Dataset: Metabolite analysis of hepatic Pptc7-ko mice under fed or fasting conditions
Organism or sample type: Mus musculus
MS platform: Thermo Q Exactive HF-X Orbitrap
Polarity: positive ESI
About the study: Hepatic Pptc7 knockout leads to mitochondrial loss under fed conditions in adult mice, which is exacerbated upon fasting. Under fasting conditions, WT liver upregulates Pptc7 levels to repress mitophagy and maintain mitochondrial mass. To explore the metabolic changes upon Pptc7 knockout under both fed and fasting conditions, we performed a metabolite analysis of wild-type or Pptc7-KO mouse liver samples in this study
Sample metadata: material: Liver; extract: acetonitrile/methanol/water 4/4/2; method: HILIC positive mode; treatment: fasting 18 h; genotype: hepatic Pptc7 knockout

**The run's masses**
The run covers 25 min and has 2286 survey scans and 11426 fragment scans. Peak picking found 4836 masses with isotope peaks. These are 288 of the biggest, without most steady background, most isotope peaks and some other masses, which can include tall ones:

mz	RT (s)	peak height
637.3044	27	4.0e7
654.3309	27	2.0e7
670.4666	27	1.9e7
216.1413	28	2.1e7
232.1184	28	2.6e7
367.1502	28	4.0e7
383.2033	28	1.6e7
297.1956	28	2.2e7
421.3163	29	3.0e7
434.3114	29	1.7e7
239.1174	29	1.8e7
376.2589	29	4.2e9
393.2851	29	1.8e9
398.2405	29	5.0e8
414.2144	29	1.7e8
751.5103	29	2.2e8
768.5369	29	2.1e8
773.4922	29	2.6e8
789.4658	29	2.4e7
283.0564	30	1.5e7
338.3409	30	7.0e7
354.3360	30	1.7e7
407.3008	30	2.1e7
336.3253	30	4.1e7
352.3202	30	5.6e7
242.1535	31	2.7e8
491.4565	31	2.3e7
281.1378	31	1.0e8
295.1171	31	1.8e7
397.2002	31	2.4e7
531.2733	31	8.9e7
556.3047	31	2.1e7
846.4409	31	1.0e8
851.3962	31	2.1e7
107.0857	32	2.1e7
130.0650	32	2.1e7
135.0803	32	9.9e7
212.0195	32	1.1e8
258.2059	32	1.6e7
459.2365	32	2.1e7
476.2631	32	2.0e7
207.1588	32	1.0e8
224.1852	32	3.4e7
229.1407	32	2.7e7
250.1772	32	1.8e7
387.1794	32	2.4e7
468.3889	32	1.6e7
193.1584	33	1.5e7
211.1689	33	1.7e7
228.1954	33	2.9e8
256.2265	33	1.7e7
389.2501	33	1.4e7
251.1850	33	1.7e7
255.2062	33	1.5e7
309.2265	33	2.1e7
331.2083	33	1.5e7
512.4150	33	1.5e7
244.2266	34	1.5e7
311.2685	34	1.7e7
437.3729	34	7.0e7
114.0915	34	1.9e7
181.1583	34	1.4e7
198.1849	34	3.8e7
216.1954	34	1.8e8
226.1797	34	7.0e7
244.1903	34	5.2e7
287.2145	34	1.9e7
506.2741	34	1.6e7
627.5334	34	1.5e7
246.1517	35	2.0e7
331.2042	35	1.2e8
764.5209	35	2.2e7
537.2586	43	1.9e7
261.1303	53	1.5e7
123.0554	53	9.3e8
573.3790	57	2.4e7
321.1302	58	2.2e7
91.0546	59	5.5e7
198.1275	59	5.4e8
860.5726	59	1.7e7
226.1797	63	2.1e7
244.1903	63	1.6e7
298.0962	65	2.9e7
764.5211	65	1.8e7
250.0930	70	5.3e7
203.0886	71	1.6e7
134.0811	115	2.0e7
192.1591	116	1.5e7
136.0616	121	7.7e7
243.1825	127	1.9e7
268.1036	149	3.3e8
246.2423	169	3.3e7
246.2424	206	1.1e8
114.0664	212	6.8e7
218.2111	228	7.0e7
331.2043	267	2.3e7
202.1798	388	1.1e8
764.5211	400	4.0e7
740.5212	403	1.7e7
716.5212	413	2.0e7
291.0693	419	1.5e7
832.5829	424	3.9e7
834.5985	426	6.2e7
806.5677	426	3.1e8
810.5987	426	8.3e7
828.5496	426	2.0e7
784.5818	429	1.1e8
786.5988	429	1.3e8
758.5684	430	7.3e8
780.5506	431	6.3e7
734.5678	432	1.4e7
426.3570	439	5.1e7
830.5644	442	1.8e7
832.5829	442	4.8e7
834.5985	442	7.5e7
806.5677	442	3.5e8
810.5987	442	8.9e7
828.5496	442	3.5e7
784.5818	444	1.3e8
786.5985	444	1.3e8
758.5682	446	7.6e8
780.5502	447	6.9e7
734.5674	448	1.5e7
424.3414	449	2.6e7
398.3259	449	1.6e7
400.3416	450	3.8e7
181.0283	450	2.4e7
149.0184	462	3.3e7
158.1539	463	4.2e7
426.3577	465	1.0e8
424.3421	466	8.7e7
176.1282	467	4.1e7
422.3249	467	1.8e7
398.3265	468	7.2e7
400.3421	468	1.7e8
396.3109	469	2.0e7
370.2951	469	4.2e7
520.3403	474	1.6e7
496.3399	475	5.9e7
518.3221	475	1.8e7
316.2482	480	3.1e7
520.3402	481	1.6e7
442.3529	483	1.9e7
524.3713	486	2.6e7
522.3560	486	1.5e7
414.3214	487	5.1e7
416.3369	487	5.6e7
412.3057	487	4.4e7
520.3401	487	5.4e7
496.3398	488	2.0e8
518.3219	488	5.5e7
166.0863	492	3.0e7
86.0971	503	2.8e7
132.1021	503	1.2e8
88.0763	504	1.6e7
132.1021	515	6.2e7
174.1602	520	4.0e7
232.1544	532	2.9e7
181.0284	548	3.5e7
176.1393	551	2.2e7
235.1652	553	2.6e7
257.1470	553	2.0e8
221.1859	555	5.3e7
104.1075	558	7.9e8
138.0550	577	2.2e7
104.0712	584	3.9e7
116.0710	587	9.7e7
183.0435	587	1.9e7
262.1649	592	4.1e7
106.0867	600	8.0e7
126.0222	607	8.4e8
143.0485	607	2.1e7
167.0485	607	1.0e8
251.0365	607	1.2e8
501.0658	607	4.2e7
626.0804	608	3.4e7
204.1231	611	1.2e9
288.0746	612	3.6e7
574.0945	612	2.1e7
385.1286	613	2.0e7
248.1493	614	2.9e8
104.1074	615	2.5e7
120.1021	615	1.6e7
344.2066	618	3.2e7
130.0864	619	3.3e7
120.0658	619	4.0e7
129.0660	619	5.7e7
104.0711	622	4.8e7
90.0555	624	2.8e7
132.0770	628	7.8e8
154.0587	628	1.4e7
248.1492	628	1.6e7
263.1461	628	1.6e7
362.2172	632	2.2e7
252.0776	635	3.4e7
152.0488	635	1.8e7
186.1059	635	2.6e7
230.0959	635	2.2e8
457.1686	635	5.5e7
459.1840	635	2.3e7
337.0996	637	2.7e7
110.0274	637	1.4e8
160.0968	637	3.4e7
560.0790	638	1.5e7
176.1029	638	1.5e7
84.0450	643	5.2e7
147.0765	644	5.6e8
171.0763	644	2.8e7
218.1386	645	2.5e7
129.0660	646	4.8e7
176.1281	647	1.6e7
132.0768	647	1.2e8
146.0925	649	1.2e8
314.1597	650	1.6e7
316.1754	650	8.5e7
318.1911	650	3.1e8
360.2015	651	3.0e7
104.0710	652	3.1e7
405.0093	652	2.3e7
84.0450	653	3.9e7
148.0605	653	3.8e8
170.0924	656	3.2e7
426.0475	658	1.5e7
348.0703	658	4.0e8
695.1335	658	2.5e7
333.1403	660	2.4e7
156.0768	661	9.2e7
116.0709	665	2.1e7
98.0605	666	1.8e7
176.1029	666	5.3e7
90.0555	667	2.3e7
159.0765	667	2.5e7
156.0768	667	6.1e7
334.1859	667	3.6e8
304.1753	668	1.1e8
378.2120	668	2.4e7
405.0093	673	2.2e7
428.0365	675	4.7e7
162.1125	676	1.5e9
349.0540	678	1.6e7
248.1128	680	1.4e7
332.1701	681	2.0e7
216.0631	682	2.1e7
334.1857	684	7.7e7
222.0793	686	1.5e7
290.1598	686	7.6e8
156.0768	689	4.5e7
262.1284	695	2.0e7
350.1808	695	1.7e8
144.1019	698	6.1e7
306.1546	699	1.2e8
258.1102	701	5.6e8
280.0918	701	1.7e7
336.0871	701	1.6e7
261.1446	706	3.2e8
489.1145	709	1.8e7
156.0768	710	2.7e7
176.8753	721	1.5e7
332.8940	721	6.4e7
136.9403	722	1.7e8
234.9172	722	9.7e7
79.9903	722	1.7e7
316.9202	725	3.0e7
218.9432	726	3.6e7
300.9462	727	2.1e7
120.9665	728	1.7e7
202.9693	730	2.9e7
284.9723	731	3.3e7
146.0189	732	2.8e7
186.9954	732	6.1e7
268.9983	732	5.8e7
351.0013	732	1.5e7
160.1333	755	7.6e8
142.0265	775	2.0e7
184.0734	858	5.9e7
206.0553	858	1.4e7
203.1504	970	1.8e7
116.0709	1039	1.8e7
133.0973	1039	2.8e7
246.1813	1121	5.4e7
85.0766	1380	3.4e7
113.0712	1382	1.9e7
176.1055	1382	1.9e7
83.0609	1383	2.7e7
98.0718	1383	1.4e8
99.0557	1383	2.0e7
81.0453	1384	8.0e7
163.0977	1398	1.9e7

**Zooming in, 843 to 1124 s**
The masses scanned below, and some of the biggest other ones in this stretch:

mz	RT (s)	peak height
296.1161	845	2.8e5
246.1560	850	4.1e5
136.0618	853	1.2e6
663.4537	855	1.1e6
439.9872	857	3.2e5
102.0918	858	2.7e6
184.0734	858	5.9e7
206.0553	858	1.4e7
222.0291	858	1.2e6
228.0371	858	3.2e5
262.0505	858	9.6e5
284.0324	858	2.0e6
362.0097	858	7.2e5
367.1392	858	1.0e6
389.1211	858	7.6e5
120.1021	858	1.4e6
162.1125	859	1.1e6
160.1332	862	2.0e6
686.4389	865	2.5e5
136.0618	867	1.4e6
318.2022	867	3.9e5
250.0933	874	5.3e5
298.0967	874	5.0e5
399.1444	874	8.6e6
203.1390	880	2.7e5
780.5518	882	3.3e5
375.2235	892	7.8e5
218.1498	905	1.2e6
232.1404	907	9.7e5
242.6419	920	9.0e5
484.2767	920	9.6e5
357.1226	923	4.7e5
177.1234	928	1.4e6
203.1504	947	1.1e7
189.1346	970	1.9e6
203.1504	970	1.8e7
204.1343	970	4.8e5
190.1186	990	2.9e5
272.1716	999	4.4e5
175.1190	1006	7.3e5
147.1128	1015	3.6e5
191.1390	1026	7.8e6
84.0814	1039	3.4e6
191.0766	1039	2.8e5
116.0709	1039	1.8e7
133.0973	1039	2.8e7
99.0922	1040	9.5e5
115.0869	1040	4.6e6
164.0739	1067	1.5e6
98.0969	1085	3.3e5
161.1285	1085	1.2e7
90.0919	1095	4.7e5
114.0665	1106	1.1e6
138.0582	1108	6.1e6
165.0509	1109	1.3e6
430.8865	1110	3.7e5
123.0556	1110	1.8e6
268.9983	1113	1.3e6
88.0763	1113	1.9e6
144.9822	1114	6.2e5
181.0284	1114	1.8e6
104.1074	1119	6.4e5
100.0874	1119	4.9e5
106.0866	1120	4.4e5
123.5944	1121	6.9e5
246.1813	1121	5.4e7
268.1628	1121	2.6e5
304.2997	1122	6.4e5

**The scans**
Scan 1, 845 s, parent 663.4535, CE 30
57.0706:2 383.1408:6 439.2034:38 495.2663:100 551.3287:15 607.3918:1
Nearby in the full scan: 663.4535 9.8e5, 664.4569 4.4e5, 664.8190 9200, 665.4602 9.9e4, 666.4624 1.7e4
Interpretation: [M+H]+, C42H63O4P, CC(C)(C)c1ccc(OP(=O)(Oc2ccc(C(C)(C)C)cc2C(C)(C)C)Oc2ccc(C(C)(C)C)cc2C(C)(C)C)c(C(C)(C)C)c1, Tris(2,4-di-tert-butylphenyl)phosphate [level 2]. (Organic phosphoric acids and derivatives).
Assigned peaks: 383.1408: C22H24O4P+ | 439.2034: C26H32O4P+ | 495.2663: C30H40O4P+ | 551.3287: C34H48O4P+ | 607.3918: C38H56O4P+

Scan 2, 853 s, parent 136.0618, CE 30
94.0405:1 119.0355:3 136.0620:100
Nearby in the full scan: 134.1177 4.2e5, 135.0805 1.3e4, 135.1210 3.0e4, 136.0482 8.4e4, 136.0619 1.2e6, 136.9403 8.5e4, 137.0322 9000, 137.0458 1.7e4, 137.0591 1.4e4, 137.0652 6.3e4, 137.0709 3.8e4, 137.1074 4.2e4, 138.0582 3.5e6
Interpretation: Ion formula C5H6N5+; adduct and structure open.
Assigned peaks: 94.0405: C4H4N3+ | 119.0355: C5H3N4+ | 136.0620: C5H6N5+ precursor

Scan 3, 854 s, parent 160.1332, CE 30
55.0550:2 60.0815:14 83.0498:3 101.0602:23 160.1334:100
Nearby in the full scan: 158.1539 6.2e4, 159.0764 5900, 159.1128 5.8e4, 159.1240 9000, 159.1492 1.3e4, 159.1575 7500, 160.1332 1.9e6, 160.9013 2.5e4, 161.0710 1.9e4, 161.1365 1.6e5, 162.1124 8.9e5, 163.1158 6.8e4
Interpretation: Ion formula C8H18NO2+; adduct and structure open.
Assigned peaks: 55.0550: C4H7+ | 60.0815: C3H10N+ | 83.0498: C5H7O+ | 101.0602: C5H9O2+ | 160.1334: C8H18NO2+ precursor

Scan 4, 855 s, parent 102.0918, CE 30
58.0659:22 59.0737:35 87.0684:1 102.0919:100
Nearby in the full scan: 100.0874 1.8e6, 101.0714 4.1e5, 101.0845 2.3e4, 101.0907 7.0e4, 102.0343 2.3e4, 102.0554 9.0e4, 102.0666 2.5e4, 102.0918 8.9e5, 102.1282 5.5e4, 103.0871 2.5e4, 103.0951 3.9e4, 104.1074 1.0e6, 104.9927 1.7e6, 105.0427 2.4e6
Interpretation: Ion formula C5H12NO+; adduct and structure open. Likely class: Organonitrogen compounds. May be an in-source fragment.
Assigned peaks: 58.0659: C3H8N+ | 102.0919: C5H12NO+ precursor

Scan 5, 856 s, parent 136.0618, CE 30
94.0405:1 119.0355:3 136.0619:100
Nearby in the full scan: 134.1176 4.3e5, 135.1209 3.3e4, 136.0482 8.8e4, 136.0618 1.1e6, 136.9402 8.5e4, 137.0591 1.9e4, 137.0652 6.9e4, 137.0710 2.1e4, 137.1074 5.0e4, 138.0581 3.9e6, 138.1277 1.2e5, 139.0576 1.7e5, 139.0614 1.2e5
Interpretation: Ion formula C5H6N5+; adduct and structure open.
Assigned peaks: 94.0405: C4H4N3+ | 119.0355: C5H3N4+ | 136.0619: C5H6N5+ precursor

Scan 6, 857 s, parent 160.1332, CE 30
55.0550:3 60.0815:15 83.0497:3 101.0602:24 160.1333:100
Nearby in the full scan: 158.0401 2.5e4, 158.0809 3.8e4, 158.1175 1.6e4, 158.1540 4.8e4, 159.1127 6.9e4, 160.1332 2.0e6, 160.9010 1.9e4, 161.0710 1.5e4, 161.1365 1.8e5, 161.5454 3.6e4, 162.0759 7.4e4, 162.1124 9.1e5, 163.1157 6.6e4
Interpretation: Ion formula C8H18NO2+; adduct and structure open.
Assigned peaks: 55.0550: C4H7+ | 60.0815: C3H10N+ | 83.0497: C5H7O+ | 101.0602: C5H9O2+ | 160.1333: C8H18NO2+ precursor

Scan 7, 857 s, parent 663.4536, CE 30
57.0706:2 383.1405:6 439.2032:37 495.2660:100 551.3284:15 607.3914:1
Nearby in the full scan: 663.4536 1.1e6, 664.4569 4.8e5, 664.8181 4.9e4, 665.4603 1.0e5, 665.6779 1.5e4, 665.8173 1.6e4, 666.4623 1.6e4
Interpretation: Neutral formula C42H63O4P ([M+H]+); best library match Tris(2,4-di-tert-butylphenyl)phosphate, SMILES CC(C)(C)c1ccc(OP(=O)(Oc2ccc(C(C)(C)C)cc2C(C)(C)C)Oc2ccc(C(C)(C)C)cc2C(C)(C)C)c(C(C)(C)C)c1. (Organic phosphoric acids and derivatives).
Assigned peaks: 383.1405: C22H24O4P+ | 439.2032: C26H32O4P+ | 495.2660: C30H40O4P+ | 551.3284: C34H48O4P+ | 607.3914: C38H56O4P+

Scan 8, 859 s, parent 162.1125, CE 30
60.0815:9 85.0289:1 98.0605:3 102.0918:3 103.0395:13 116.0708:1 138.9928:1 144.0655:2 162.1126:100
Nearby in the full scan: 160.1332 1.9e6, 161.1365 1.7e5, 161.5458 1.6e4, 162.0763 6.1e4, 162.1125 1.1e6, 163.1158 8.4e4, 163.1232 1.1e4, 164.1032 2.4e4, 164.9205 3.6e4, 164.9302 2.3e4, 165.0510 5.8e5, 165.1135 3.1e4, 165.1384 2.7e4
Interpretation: Ion formula C7H16NO3+; adduct and structure open.
Assigned peaks: 60.0815: C3H10N+ | 85.0289: C4H5O2+ | 98.0605: C5H8NO+ | 102.0918: C5H12NO+ | 103.0395: C4H7O3+ | 116.0708: C5H10NO2+ | 162.1126: C7H16NO3+ precursor

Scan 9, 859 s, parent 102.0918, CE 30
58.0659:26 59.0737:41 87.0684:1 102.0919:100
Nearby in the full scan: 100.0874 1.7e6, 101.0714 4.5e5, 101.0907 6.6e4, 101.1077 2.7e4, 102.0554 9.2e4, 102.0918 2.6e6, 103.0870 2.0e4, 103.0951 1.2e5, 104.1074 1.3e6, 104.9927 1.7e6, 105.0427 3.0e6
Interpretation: Ion formula C5H12NO+; adduct and structure open. Likely class: Organonitrogen compounds. May be an in-source fragment.
Assigned peaks: 58.0659: C3H8N+ | 102.0919: C5H12NO+ precursor

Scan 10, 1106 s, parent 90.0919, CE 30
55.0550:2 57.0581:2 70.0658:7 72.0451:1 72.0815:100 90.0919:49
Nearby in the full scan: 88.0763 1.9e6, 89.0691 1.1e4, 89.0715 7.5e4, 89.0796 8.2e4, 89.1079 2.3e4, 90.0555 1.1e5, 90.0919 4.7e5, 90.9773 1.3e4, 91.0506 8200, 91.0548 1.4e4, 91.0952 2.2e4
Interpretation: Tentatively Dimethylethanolamine, CN(C)CCO (C4H11NO, [M+H]+). Likely class: Organonitrogen compounds.
Assigned peaks: 72.0815: C4H10N+ | 90.0919: C4H12NO+ precursor
Possible structures for C4H11NO [M+H]+ (probability): Dimethylethanolamine, CN(C)CCO, p=0.66 | not listed, p=0.34

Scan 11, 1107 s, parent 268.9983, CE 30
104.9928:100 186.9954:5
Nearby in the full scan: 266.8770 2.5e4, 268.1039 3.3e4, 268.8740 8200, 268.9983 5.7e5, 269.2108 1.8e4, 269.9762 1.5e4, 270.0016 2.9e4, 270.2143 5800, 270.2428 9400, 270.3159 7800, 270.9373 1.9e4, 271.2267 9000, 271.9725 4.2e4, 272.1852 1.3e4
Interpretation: Probably not a sample metabolite as such: salt cluster ion, C6H9O6Na4+.

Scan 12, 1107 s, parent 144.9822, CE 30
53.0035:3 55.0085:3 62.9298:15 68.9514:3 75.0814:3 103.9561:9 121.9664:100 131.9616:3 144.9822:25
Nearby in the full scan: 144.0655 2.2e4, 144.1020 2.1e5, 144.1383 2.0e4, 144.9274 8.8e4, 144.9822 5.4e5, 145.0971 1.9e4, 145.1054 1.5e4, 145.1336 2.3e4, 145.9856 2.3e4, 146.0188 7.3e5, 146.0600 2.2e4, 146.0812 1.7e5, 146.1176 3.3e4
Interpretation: Reads as inorganic or metal-containing ion.

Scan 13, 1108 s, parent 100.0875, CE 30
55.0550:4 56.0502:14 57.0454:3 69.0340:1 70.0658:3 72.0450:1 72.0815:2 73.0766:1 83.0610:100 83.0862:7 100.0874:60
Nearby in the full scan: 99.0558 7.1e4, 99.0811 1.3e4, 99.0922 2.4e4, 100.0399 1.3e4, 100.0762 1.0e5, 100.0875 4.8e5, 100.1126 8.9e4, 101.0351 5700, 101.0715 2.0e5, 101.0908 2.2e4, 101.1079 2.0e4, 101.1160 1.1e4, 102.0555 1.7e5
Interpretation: Ion C4H10N3+, likely [M+H]+ of C4H9N3; structure open.
Assigned peaks: 56.0502: C3H6N+ | 83.0610: C4H7N2+ | 100.0874: C4H10N3+ precursor

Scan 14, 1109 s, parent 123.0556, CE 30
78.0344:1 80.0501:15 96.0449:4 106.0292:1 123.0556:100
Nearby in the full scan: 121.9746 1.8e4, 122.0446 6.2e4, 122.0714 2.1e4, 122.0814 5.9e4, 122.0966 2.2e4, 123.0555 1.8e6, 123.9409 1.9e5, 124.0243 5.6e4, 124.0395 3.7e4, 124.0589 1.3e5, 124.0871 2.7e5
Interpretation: Tentatively Nicotinamide, NC(=O)c1cccnc1 (C6H6N2O, [M+H]+). Likely class: Pyridines and derivatives.
Assigned peaks: 80.0501: C5H6N+ | 96.0449: C5H6NO+ | 106.0292: C6H4NO+ | 123.0556: C6H7N2O+ precursor
Possible structures for C6H6N2O [M+H]+ (probability): Nicotinamide, NC(=O)c1cccnc1, p=0.65 | not listed, p=0.35

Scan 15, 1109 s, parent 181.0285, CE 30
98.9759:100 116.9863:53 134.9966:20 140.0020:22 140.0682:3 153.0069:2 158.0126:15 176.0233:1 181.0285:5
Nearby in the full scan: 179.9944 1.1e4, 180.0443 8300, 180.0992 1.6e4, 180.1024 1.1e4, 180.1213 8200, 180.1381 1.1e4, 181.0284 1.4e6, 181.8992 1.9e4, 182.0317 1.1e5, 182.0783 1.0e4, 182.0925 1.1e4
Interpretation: Probably not a sample metabolite as such: calcium adduct ion, CaC6H9N2O2+.

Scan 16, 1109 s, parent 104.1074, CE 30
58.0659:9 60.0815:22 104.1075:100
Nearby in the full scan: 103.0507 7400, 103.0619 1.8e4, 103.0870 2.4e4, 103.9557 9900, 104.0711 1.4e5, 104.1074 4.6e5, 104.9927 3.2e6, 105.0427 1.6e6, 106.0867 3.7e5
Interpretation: [M]+ of C5H14NO, probably Choline, C[N+](C)(C)CCO. Likely class: Organonitrogen compounds. This scan alone may not settle the call.
Assigned peaks: 58.0659: C3H8N+ dimethyliminium | 60.0815: C3H10N+ protonated trimethylamine | 104.1075: C5H14NO+ precursor
Possible structures for C5H14NO [M]+ (probability): Choline, C[N+](C)(C)CCO, p=0.87 | not listed, p=0.13

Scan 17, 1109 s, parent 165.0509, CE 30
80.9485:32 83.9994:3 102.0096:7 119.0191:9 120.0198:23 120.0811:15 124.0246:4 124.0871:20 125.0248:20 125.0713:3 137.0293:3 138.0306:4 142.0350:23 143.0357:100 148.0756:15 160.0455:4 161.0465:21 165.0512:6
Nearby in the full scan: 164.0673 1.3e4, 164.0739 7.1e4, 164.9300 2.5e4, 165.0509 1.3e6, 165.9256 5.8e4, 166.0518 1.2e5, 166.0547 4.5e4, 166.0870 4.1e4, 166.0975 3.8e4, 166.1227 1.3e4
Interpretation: Probably not a sample metabolite as such: magnesium adduct ion, MgC6H9N2O2+. This scan alone may not settle the call.

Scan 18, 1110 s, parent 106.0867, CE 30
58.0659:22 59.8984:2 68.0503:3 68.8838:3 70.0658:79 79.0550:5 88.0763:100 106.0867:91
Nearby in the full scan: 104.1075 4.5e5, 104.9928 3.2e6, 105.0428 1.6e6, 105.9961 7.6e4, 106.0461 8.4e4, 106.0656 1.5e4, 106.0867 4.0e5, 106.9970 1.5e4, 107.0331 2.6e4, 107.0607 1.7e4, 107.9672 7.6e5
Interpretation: Tentatively Diethanolamine, OCCNCCO (C4H11NO2, [M+H]+).
Assigned peaks: 58.0659: C3H8N+ | 70.0658: C4H8N+ | 88.0763: C4H10NO+ | 106.0867: C4H12NO2+ precursor
Possible structures for C4H11NO2 [M+H]+ (probability): Diethanolamine, OCCNCCO, p=0.61 | not listed, p=0.39

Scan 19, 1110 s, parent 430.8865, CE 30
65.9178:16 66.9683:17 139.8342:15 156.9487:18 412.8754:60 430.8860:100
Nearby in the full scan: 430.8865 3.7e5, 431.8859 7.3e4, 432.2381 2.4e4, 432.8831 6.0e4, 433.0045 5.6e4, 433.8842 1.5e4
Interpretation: Reads as inorganic or metal-containing ion.

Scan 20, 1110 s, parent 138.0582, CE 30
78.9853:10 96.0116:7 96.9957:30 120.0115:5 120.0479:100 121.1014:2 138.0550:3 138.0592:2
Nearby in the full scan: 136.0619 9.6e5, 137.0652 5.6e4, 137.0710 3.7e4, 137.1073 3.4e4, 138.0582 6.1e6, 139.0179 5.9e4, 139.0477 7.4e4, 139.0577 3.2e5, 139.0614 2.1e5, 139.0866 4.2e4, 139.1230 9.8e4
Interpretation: Losses from the precursor: H2O to 120.0479. Formula candidates: C4H12NO2S+, score 0.79. Top candidate: [M+H]+ of C4H11NO2S. If C4H12NO2S+: peaks explained: 120.0479 C4H10NOS+, 96.0116 CH6NO2S+, 78.9853 CH3O2S+.

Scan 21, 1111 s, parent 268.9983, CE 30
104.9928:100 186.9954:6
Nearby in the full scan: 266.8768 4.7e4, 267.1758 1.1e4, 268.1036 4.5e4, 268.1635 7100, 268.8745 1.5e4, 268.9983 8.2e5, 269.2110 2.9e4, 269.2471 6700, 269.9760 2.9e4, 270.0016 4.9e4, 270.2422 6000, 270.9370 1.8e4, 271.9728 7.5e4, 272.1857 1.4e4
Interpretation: Probably not a sample metabolite as such: salt cluster ion, C6H9O6Na4+.

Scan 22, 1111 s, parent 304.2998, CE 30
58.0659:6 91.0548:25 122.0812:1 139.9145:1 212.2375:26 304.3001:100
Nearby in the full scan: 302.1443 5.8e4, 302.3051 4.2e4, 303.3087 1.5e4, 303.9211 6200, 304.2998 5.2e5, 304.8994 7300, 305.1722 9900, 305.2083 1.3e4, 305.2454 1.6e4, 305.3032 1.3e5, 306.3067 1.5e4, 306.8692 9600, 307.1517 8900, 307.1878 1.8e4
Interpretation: [M]+ of C21H38N; a weak lead is Benzododecinium, CCCCCCCCCCCC[N+](C)(C)Cc1ccccc1 or something close to it. Likely class: Benzene and substituted derivatives.
Assigned peaks: 58.0659: C3H8N+ | 91.0548: C7H7+ | 212.2375: C14H30N+ | 304.3001: C21H38N+ precursor

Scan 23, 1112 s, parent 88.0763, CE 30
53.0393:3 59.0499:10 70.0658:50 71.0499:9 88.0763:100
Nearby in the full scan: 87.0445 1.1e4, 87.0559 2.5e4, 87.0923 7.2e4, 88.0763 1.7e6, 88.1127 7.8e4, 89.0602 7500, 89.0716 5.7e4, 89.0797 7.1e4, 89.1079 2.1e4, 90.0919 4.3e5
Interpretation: Ion C4H10NO+, likely [M+H]+ of C4H9NO; structure open.
Assigned peaks: 53.0393: C4H5+ | 59.0499: C3H7O+ | 70.0658: C4H8N+ | 71.0499: C4H7O+ | 88.0763: C4H10NO+ precursor
Possible structures for C4H9NO [M+H]+ (probability): 3-aminobut-3-en-2-ol, C=C(N)C(C)O, p=0.12 | 1-aminobut-3-en-1-ol, C=CCC(N)O, p=0.04 | 2-methylazetidin-2-ol, CC1(O)CCN1, p=0.04 | not listed, p=0.80

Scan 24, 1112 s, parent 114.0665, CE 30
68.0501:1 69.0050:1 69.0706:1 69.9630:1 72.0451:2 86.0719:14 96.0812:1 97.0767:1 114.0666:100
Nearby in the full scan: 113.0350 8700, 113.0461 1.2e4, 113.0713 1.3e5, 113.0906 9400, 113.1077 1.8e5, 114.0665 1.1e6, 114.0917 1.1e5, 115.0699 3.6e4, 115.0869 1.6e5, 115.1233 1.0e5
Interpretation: [M+H]+ of C4H7N3O; a weak lead is Creatinine, CN1CC(=O)NC1=N or something close to it. Likely class: Carboxylic acids and derivatives.
Assigned peaks: 72.0451: C3H6NO+ | 86.0719: C3H8N3+ | 114.0666: C4H8N3O+ precursor
Possible structures (probability): Creatinine, CN1CC(=O)NC1=N as [M+H]+, p=0.37 | Creatine, CN(CC(=O)O)C(=N)N as [M+H-H2O]+, p=0.07 | not listed, p=0.56

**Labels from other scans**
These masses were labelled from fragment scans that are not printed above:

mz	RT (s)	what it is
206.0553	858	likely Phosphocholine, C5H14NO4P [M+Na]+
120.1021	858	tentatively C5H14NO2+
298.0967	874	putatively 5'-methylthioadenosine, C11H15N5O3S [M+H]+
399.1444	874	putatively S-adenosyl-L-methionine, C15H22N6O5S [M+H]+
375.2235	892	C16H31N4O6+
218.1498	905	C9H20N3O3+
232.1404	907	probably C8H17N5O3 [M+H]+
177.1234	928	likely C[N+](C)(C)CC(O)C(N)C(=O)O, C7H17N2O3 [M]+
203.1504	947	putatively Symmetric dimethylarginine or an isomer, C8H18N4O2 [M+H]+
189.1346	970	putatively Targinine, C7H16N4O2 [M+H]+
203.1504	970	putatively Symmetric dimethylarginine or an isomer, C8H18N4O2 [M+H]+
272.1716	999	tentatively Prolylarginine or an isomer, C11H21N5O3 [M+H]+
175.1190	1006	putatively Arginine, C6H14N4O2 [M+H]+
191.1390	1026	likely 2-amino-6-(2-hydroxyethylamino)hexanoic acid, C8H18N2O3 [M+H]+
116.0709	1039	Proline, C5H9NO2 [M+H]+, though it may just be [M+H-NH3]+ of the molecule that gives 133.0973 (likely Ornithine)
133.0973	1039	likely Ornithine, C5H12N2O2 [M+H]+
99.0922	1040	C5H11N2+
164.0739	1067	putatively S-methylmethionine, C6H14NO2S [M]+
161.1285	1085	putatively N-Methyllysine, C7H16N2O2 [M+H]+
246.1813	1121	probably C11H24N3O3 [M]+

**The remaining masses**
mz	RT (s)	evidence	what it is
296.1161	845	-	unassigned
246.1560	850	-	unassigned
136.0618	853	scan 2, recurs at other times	C5H6N5+ (perhaps background, or a peak's tail)
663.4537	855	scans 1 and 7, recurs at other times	putatively Tris(2,4-di-tert-butylphenyl)phosphate, C42H63O4P [M+H]+, usually a lab contaminant (perhaps background, or a peak's tail)
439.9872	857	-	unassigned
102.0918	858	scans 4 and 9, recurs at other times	C5H12NO+ (perhaps background, or a peak's tail)
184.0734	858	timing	probably [M+H]+ of the molecule that gives 206.0553 (likely Phosphocholine)
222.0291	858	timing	probably [M+K]+ of the molecule that gives 206.0553 (likely Phosphocholine)
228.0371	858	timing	probably [M+2Na-H]+ of the molecule that gives 206.0553 (likely Phosphocholine)
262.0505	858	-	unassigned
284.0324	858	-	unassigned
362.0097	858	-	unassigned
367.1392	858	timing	probably [2M+H]+ of the molecule that gives 206.0553 (likely Phosphocholine)
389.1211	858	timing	probably [2M+Na]+ of the molecule that gives 206.0553 (likely Phosphocholine)
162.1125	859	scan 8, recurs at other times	C7H16NO3+ (perhaps background, or a peak's tail)
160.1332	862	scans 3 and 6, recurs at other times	C8H18NO2+ (perhaps background, or a peak's tail)
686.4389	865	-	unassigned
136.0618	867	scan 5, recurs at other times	C5H6N5+ (perhaps background, or a peak's tail)
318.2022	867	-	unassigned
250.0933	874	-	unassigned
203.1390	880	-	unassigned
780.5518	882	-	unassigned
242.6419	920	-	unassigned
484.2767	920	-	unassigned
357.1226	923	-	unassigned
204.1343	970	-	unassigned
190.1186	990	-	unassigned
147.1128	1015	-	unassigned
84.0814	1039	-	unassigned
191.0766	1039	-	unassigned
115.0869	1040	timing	probably [M+H-H2O]+ of the molecule that gives 133.0973 (likely Ornithine)
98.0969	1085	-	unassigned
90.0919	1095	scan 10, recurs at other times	tentatively Dimethylethanolamine, C4H11NO [M+H]+ (perhaps background, or a peak's tail)
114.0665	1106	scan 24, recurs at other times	tentatively Creatinine or an isomer, C4H7N3O [M+H]+ (perhaps background, or a peak's tail)
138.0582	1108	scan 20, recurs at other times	unassigned (perhaps background, or a peak's tail)
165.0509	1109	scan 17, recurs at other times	probably a magnesium adduct ion (perhaps background, or a peak's tail)
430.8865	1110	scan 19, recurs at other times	probably an inorganic or metal-containing ion (perhaps background, or a peak's tail)
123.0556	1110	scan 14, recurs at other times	tentatively Nicotinamide, C6H6N2O [M+H]+ (perhaps background, or a peak's tail)
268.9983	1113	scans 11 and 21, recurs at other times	probably a salt cluster ion (perhaps background, or a peak's tail)
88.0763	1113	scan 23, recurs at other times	probably C4H9NO [M+H]+ (perhaps background, or a peak's tail)
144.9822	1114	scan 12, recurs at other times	probably an inorganic or metal-containing ion (perhaps background, or a peak's tail)
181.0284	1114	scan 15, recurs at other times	probably a calcium adduct ion (perhaps background, or a peak's tail)
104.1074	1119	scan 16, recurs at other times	likely Choline, C5H14NO [M]+ (perhaps background, or a peak's tail)
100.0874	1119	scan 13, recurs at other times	probably C4H9N3 [M+H]+ (perhaps background, or a peak's tail)
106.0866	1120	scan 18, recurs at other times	tentatively Diethanolamine, C4H11NO2 [M+H]+, usually a lab contaminant (perhaps background, or a peak's tail)
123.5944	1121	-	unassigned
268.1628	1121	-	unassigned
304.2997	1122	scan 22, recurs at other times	tentatively Benzododecinium or an isomer, C21H38N [M]+, usually a lab contaminant (perhaps background, or a peak's tail)

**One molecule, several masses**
- At 858 s, 6 masses probably come from one molecule, likely Phosphocholine (C5H14NO4P): 206.0553 [M+Na]+, 184.0734 [M+H]+, 222.0291 [M+K]+, 228.0371 [M+2Na-H]+, 367.1392 [2M+H]+ and 389.1211 [2M+Na]+.
- At 1039 s, 2 masses probably come from one molecule, likely Ornithine (C5H12N2O2): 133.0973 [M+H]+ and 115.0869 [M+H-H2O]+.